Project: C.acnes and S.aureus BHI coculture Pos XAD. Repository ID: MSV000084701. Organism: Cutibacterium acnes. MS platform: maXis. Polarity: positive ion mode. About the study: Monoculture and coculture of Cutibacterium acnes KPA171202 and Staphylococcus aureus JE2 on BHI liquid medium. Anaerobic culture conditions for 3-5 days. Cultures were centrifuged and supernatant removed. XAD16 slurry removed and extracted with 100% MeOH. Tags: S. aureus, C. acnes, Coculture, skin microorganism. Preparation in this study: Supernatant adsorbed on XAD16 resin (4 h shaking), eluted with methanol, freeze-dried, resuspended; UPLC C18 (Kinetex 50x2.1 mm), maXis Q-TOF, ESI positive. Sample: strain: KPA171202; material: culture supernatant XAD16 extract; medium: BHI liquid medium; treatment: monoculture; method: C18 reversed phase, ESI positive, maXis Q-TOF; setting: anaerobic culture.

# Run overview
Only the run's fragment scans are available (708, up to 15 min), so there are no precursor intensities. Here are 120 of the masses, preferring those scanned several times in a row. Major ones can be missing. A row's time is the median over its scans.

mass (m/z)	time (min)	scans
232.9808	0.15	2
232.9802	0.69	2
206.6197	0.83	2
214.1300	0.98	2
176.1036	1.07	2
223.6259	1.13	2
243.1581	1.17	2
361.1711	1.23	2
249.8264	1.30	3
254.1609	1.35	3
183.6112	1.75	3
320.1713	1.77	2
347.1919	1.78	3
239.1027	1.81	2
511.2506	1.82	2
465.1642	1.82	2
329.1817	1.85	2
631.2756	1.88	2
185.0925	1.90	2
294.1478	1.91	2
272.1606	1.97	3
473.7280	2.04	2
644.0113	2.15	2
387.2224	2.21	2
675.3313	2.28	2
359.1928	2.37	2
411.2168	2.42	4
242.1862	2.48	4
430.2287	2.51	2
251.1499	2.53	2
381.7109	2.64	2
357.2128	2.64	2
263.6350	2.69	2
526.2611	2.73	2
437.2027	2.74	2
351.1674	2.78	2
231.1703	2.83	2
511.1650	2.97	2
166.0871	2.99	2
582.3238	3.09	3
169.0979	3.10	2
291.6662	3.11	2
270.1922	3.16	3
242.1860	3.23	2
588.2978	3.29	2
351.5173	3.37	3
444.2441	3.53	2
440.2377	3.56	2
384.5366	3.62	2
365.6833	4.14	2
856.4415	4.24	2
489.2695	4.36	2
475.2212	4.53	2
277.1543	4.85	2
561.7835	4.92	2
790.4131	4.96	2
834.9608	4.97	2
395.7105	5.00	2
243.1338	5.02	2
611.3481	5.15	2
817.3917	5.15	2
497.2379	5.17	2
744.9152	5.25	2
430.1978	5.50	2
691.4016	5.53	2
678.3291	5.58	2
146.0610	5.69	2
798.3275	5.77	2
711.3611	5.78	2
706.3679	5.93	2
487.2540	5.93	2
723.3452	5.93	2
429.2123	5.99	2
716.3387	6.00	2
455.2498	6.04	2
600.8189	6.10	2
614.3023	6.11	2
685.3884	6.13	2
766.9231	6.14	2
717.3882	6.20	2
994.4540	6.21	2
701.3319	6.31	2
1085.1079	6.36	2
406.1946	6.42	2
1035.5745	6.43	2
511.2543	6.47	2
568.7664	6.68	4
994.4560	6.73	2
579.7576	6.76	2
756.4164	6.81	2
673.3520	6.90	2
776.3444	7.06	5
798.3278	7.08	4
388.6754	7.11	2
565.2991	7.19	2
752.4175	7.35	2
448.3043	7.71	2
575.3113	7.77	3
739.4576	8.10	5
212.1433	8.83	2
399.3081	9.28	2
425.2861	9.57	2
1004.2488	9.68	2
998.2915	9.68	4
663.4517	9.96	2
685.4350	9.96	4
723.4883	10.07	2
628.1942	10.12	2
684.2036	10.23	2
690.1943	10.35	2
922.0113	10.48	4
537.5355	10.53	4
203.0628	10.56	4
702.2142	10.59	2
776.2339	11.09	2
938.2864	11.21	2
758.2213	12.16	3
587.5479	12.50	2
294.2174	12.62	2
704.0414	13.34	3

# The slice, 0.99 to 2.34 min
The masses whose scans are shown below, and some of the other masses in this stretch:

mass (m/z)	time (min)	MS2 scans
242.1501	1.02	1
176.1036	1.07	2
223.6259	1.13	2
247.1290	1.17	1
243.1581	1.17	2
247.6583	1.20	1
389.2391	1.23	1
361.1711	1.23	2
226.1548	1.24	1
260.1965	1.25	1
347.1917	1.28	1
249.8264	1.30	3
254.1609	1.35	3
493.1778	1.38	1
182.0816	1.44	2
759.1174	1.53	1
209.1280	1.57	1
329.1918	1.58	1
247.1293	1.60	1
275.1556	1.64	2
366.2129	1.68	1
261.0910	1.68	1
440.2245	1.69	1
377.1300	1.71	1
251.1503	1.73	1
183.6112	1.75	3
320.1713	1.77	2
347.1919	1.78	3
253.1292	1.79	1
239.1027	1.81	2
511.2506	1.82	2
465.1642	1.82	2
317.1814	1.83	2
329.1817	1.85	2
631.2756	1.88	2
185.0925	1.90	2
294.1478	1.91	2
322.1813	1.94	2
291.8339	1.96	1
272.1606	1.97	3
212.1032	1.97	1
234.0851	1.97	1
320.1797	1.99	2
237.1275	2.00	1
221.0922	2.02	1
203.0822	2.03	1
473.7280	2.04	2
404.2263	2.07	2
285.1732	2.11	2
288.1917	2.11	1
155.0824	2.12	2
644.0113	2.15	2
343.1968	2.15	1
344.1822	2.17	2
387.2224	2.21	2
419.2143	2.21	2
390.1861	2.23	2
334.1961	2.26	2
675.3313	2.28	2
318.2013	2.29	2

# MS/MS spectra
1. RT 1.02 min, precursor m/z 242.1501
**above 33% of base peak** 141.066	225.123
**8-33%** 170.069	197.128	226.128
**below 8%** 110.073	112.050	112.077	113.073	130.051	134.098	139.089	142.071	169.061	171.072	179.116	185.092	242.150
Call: Neutral losses: NH3 to 225.123, CH3NO to 197.128.

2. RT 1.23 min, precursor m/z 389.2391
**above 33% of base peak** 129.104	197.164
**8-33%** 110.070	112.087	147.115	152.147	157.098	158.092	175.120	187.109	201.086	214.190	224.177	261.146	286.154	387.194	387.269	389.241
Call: Ion C17H33N4O6+, likely [M+H]+ of C17H32N4O6; structure open.
Fragment ions:
  m/z 110.070 C5H8N3+
  m/z 112.087 C5H10N3+
  m/z 158.092 C6H12N3O2+
  m/z 187.109 C11H13N3+•
  m/z 197.164 C11H21N2O+
  m/z 201.086 C8H13N2O4+
  m/z 214.190 C11H24N3O+
  m/z 286.154 C16H20N3O2+
  m/z 389.241 C17H33N4O6+ (precursor)

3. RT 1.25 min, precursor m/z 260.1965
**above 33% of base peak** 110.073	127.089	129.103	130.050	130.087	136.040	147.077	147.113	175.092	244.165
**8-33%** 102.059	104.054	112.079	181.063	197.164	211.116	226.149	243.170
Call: Ion formula probably C12H26N3O3+. This scan alone may not settle the call.

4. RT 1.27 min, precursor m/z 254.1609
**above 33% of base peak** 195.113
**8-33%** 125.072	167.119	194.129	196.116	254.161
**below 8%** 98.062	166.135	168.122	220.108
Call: Tentatively Verpacamide A, NC(N)=NCCCC1NC(=O)C2CCCN2C1=O or a related isomer (C11H19N5O2, [M+H]+). Likely class: Carboxylic acids and derivatives. This scan alone may not settle the call.
Fragment ions:
  m/z 194.129 C10H16N3O+
  m/z 195.113 C10H15N2O2+
  m/z 254.161 C11H20N5O2+ (precursor)

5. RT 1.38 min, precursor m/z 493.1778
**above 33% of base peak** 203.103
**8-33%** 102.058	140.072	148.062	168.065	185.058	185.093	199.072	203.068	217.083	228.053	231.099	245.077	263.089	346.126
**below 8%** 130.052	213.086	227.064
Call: Ion C18H29N4O12+, likely [M+H]+ of C18H28N4O12; structure open. Likely class: Polypeptides.
Fragment ions:
  m/z 148.062 C8H8N2O+•
  m/z 168.065 C8H10NO3+
  m/z 185.058 C10H7N3O+•
  m/z 185.093 C11H11N3+•
  m/z 199.072 C8H11N2O4+
  m/z 203.068 C10H9N3O2+•
  m/z 203.103 C8H15N2O4+
  m/z 213.086 C9H13N2O4+
  m/z 217.083 C11H11N3O2+•
  m/z 227.064 C9H11N2O5+
  m/z 231.099 C12H13N3O2+•
  m/z 245.077 C9H13N2O6+
Chance of each structure for C18H28N4O12 [M+H]+:
  0.12 CC(O)C(N)C(=O)NC(CCC(=O)O)C(=O)NC(CC(=O)O)C(=O)NC(CCC(=O)O)C(=O)O (in silico)
  0.88 not listed

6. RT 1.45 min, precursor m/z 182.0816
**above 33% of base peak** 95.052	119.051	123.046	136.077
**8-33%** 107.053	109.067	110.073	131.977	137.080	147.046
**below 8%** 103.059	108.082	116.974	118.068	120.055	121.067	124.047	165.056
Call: Neutral losses: H2O + NH3 to 147.046, CH2O2 to 136.077.

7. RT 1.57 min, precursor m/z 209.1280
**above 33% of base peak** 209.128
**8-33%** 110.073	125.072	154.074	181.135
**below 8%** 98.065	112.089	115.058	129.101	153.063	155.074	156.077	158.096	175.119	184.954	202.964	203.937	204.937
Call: Ion formula probably C11H17N2O2+. This scan alone may not settle the call.

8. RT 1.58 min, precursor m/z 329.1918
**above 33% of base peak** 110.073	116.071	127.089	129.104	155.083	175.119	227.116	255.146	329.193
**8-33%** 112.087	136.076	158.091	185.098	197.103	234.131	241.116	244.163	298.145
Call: Ion formula probably C13H25N6O4+. This scan alone may not settle the call.
Fragment ions:
  m/z 112.087 C5H10N3+
  m/z 116.071 C5H10NO2+
  m/z 136.076 C8H10NO+
  m/z 175.119 C6H15N4O2+
  m/z 197.103 C8H13N4O2+
  m/z 329.193 C13H25N6O4+ (precursor)

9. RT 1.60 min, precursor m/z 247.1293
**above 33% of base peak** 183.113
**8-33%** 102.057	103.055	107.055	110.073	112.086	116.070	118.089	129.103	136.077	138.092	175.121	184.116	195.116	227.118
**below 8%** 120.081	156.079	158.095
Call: Neutral losses: CH2O2 + H2O to 183.113. By mass alone: 138.092 C8H12NO+, 116.070 C5H10NO2+, 112.086 C5H10N3+. Tentative formulas, best first: C10H19N2O5+, score 0.11.

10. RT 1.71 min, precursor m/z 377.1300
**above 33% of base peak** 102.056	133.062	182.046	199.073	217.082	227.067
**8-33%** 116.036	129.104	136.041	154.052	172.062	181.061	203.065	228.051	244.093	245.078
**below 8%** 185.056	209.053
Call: Tentatively Asp-Glu-Asn, NC(=O)CC(NC(=O)C(CCC(=O)O)NC(=O)C(N)CC(=O)O)C(=O)O or a related isomer (C13H20N4O9, [M+H]+).
Fragment ions:
  m/z 116.036 C7H4N2+•
  m/z 133.062 C7H7N3+•
  m/z 154.052 C10H6N2+•
  m/z 172.062 C10H8N2O+•
  m/z 181.061 C8H9N2O3+
  m/z 182.046 C11H6N2O+•
  m/z 199.073 C11H9N3O+•
  m/z 203.065 C7H11N2O5+
  m/z 217.082 C8H13N2O5+
  m/z 227.067 C12H9N3O2+•
  m/z 228.051 C9H10NO6+
  m/z 244.093 C9H14N3O5+
  m/z 245.078 C12H11N3O3+•

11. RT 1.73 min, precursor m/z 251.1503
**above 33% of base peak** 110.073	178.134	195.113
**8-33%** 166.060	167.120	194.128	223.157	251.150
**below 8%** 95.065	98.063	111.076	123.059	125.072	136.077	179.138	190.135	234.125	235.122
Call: Ion C12H19N4O2+, likely [M+H]+ of C12H18N4O2; structure open.
Fragment ions:
  m/z 125.072 C6H9N2O+
  m/z 166.060 C7H8N3O2+
  m/z 178.134 C10H16N3+
  m/z 194.128 C10H16N3O+
  m/z 195.113 C10H15N2O2+
  m/z 251.150 C12H19N4O2+ (precursor)
Chance of each structure for C12H18N4O2 [M+H]+:
  0.37 Cyclo(histidyl-leucyl), CC(C)CC1NC(=O)C(Cc2cnc[nH]2)NC1=O
  0.63 not listed

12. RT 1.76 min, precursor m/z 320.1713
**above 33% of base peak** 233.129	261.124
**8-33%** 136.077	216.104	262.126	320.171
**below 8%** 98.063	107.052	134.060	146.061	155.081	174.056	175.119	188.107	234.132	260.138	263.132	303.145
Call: Tentatively N=C(N)NCCCC1NC(=O)C(Cc2ccc(O)cc2)NC1=O or a related isomer (C15H21N5O3, [M+H]+).
Fragment ions:
  m/z 155.081 C7H11N2O2+
  m/z 188.107 C12H14NO+
  m/z 233.129 C13H17N2O2+
  m/z 260.138 C14H18N3O2+
  m/z 261.124 C14H17N2O3+
  m/z 303.145 C15H19N4O3+
  m/z 320.171 C15H22N5O3+ (precursor)

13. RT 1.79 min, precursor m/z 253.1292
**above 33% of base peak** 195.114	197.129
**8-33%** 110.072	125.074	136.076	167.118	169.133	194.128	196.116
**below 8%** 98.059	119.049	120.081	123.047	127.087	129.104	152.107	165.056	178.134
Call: Ion formula probably C11H17N4O3+.

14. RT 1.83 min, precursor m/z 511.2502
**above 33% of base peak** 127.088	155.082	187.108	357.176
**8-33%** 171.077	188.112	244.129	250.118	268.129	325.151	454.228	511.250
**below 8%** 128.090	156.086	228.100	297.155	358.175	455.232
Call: Ion formula C22H35N6O8+; adduct and structure open.
Fragment ions:
  m/z 171.077 C7H11N2O3+
  m/z 187.108 C8H15N2O3+
  m/z 228.100 C14H14NO2+
  m/z 244.129 C10H18N3O4+
  m/z 250.118 C12H16N3O3+
  m/z 268.129 C12H18N3O4+
  m/z 297.155 C13H21N4O4+
  m/z 325.151 C14H21N4O5+
  m/z 357.176 C15H25N4O6+
  m/z 358.175 C19H24N3O4+
  m/z 454.228 C20H32N5O7+
  m/z 511.250 C22H35N6O8+ (precursor)

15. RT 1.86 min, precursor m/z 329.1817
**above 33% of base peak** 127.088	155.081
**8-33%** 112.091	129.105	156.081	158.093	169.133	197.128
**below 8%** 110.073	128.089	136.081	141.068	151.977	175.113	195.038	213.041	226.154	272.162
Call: Ion formula probably C14H25N4O5+. This scan alone may not settle the call. Much of the strong signal is not assigned to this ion.

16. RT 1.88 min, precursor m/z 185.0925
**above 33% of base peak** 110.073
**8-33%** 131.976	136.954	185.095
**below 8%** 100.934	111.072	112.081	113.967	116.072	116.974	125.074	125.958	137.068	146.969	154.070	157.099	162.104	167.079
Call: Ion formula C8H13N2O3+; adduct and structure open. This scan alone may not settle the call.

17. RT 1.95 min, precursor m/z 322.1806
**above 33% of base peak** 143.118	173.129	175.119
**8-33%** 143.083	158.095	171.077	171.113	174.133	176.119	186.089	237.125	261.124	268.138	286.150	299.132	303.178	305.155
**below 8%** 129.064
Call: Neutral losses: NH3 to 305.155. By mass alone: 143.118 C7H15N2O+.

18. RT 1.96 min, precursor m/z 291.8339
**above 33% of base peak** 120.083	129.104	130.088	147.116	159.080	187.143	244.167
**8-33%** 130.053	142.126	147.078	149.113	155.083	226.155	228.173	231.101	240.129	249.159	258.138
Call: No confident match or formula.

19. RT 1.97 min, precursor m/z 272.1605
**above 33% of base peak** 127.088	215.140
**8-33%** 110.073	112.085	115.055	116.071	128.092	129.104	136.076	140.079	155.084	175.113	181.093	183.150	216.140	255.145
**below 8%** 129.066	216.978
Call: Ion formula probably C12H22N3O4+. This scan alone may not settle the call.

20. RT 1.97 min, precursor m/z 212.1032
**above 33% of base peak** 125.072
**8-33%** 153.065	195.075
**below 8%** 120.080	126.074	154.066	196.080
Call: Ion formula probably C9H14N3O3+. This ion alone may not settle the call.

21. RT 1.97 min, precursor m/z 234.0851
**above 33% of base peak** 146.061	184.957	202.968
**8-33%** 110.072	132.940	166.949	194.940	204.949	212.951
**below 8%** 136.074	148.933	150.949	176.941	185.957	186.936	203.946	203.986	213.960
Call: Reads as inorganic or metal-containing ion.

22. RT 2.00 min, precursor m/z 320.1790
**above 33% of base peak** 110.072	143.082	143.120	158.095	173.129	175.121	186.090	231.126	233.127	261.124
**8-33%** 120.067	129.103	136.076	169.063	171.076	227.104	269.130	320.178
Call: By mass alone: 136.076 C8H10NO+, 129.103 C6H13N2O+. Often a marker: 136.076 (tyrosine immonium); isomers are possible.

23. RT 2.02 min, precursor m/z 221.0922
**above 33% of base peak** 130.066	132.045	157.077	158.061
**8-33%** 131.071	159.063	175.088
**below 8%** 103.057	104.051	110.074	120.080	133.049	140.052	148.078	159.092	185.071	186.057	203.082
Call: Ion formula C11H13N2O3+; adduct and structure open. This scan alone may not settle the call.

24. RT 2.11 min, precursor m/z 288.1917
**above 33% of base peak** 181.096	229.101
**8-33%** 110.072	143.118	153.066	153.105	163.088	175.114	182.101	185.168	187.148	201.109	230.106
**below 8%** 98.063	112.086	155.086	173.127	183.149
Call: By mass alone: 143.118 C7H15N2O+, 112.086 C5H10N3+.

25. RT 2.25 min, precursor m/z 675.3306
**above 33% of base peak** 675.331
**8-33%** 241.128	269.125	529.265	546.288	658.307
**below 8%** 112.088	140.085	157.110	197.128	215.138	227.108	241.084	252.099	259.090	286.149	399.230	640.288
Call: Ion C27H47N8O12+, likely [M+H]+ of C27H46N8O12; structure open.
Fragment ions:
  m/z 197.128 C10H17N2O2+
  m/z 215.138 C10H19N2O3+
  m/z 252.099 C12H10N7+
  m/z 640.288 C27H42N7O11+
  m/z 675.331 C27H47N8O12+ (precursor)
Chance of each structure for C27H46N8O12 [M+H]+:
  0.16 CC(C)CC(NC(=O)C(CCC(=O)O)NC(=O)C(N)CCCN=C(N)N)C(=O)NC(CCC(=O)O)C(=O)NC(CCC(=O)O)C(=O)O
  0.05 CCC(C)C(NC(=O)C(CCC(=O)O)NC(=O)C(N)CCCNC(=N)N)C(=O)NC(CCC(=O)O)C(=O)NC(CCC(=O)O)C(=O)O (in silico)
  0.79 not listed

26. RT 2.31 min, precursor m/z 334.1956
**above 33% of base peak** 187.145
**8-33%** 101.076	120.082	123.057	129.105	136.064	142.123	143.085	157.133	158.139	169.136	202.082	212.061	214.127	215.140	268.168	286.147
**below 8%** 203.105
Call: Ion formula C14H28N3O6+; adduct and structure open. This scan alone may not settle the call.

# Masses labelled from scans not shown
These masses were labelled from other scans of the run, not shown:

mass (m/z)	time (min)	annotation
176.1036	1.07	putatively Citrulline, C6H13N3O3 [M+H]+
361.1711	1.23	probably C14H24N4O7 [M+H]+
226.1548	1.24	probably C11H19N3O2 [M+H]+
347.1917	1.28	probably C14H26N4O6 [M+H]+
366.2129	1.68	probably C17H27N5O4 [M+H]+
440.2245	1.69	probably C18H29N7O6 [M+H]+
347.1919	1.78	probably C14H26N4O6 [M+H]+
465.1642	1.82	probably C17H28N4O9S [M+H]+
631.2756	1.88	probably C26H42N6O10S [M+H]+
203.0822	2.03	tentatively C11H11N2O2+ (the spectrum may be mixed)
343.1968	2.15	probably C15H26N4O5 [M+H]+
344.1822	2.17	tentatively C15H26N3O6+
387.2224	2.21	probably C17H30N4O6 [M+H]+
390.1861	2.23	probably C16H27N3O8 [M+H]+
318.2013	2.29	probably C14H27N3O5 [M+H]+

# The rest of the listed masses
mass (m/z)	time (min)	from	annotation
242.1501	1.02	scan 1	unknown
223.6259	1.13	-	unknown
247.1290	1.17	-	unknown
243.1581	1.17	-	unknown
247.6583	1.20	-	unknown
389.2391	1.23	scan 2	probably C17H32N4O6 [M+H]+
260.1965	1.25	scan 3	tentatively C12H26N3O3+
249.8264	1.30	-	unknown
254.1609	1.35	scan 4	tentatively Verpacamide A or an isomer, C11H19N5O2 [M+H]+
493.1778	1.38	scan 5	probably C18H28N4O12 [M+H]+
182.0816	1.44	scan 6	unknown
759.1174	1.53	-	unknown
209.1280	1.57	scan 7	tentatively C11H17N2O2+
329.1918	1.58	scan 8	tentatively C13H25N6O4+
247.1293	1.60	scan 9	unknown
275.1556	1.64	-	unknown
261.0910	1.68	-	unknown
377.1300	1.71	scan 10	tentatively Asp-Glu-Asn or an isomer, C13H20N4O9 [M+H]+
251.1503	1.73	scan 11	probably C12H18N4O2 [M+H]+
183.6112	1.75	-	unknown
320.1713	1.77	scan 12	tentatively N=C(N)NCCCC1NC(=O)C(Cc2ccc(O)cc2)NC1=O or an isomer, C15H21N5O3 [M+H]+
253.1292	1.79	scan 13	tentatively C11H17N4O3+
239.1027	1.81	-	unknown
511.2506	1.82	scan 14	C22H35N6O8+
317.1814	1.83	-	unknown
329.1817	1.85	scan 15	tentatively C14H25N4O5+ (the spectrum may be mixed)
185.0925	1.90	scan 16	probably C8H13N2O3+
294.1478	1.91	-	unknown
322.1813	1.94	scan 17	unknown
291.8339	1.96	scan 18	unknown
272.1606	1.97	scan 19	tentatively C12H22N3O4+
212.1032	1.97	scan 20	tentatively C9H14N3O3+
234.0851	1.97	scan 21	probably an inorganic or metal-containing ion
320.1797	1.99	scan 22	unknown
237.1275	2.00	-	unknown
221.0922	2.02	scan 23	probably C11H13N2O3+
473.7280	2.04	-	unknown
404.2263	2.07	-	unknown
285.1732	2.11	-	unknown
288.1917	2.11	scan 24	unknown
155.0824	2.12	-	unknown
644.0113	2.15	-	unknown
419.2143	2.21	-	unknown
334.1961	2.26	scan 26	probably C14H28N3O6+
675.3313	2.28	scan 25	probably C27H46N8O12 [M+H]+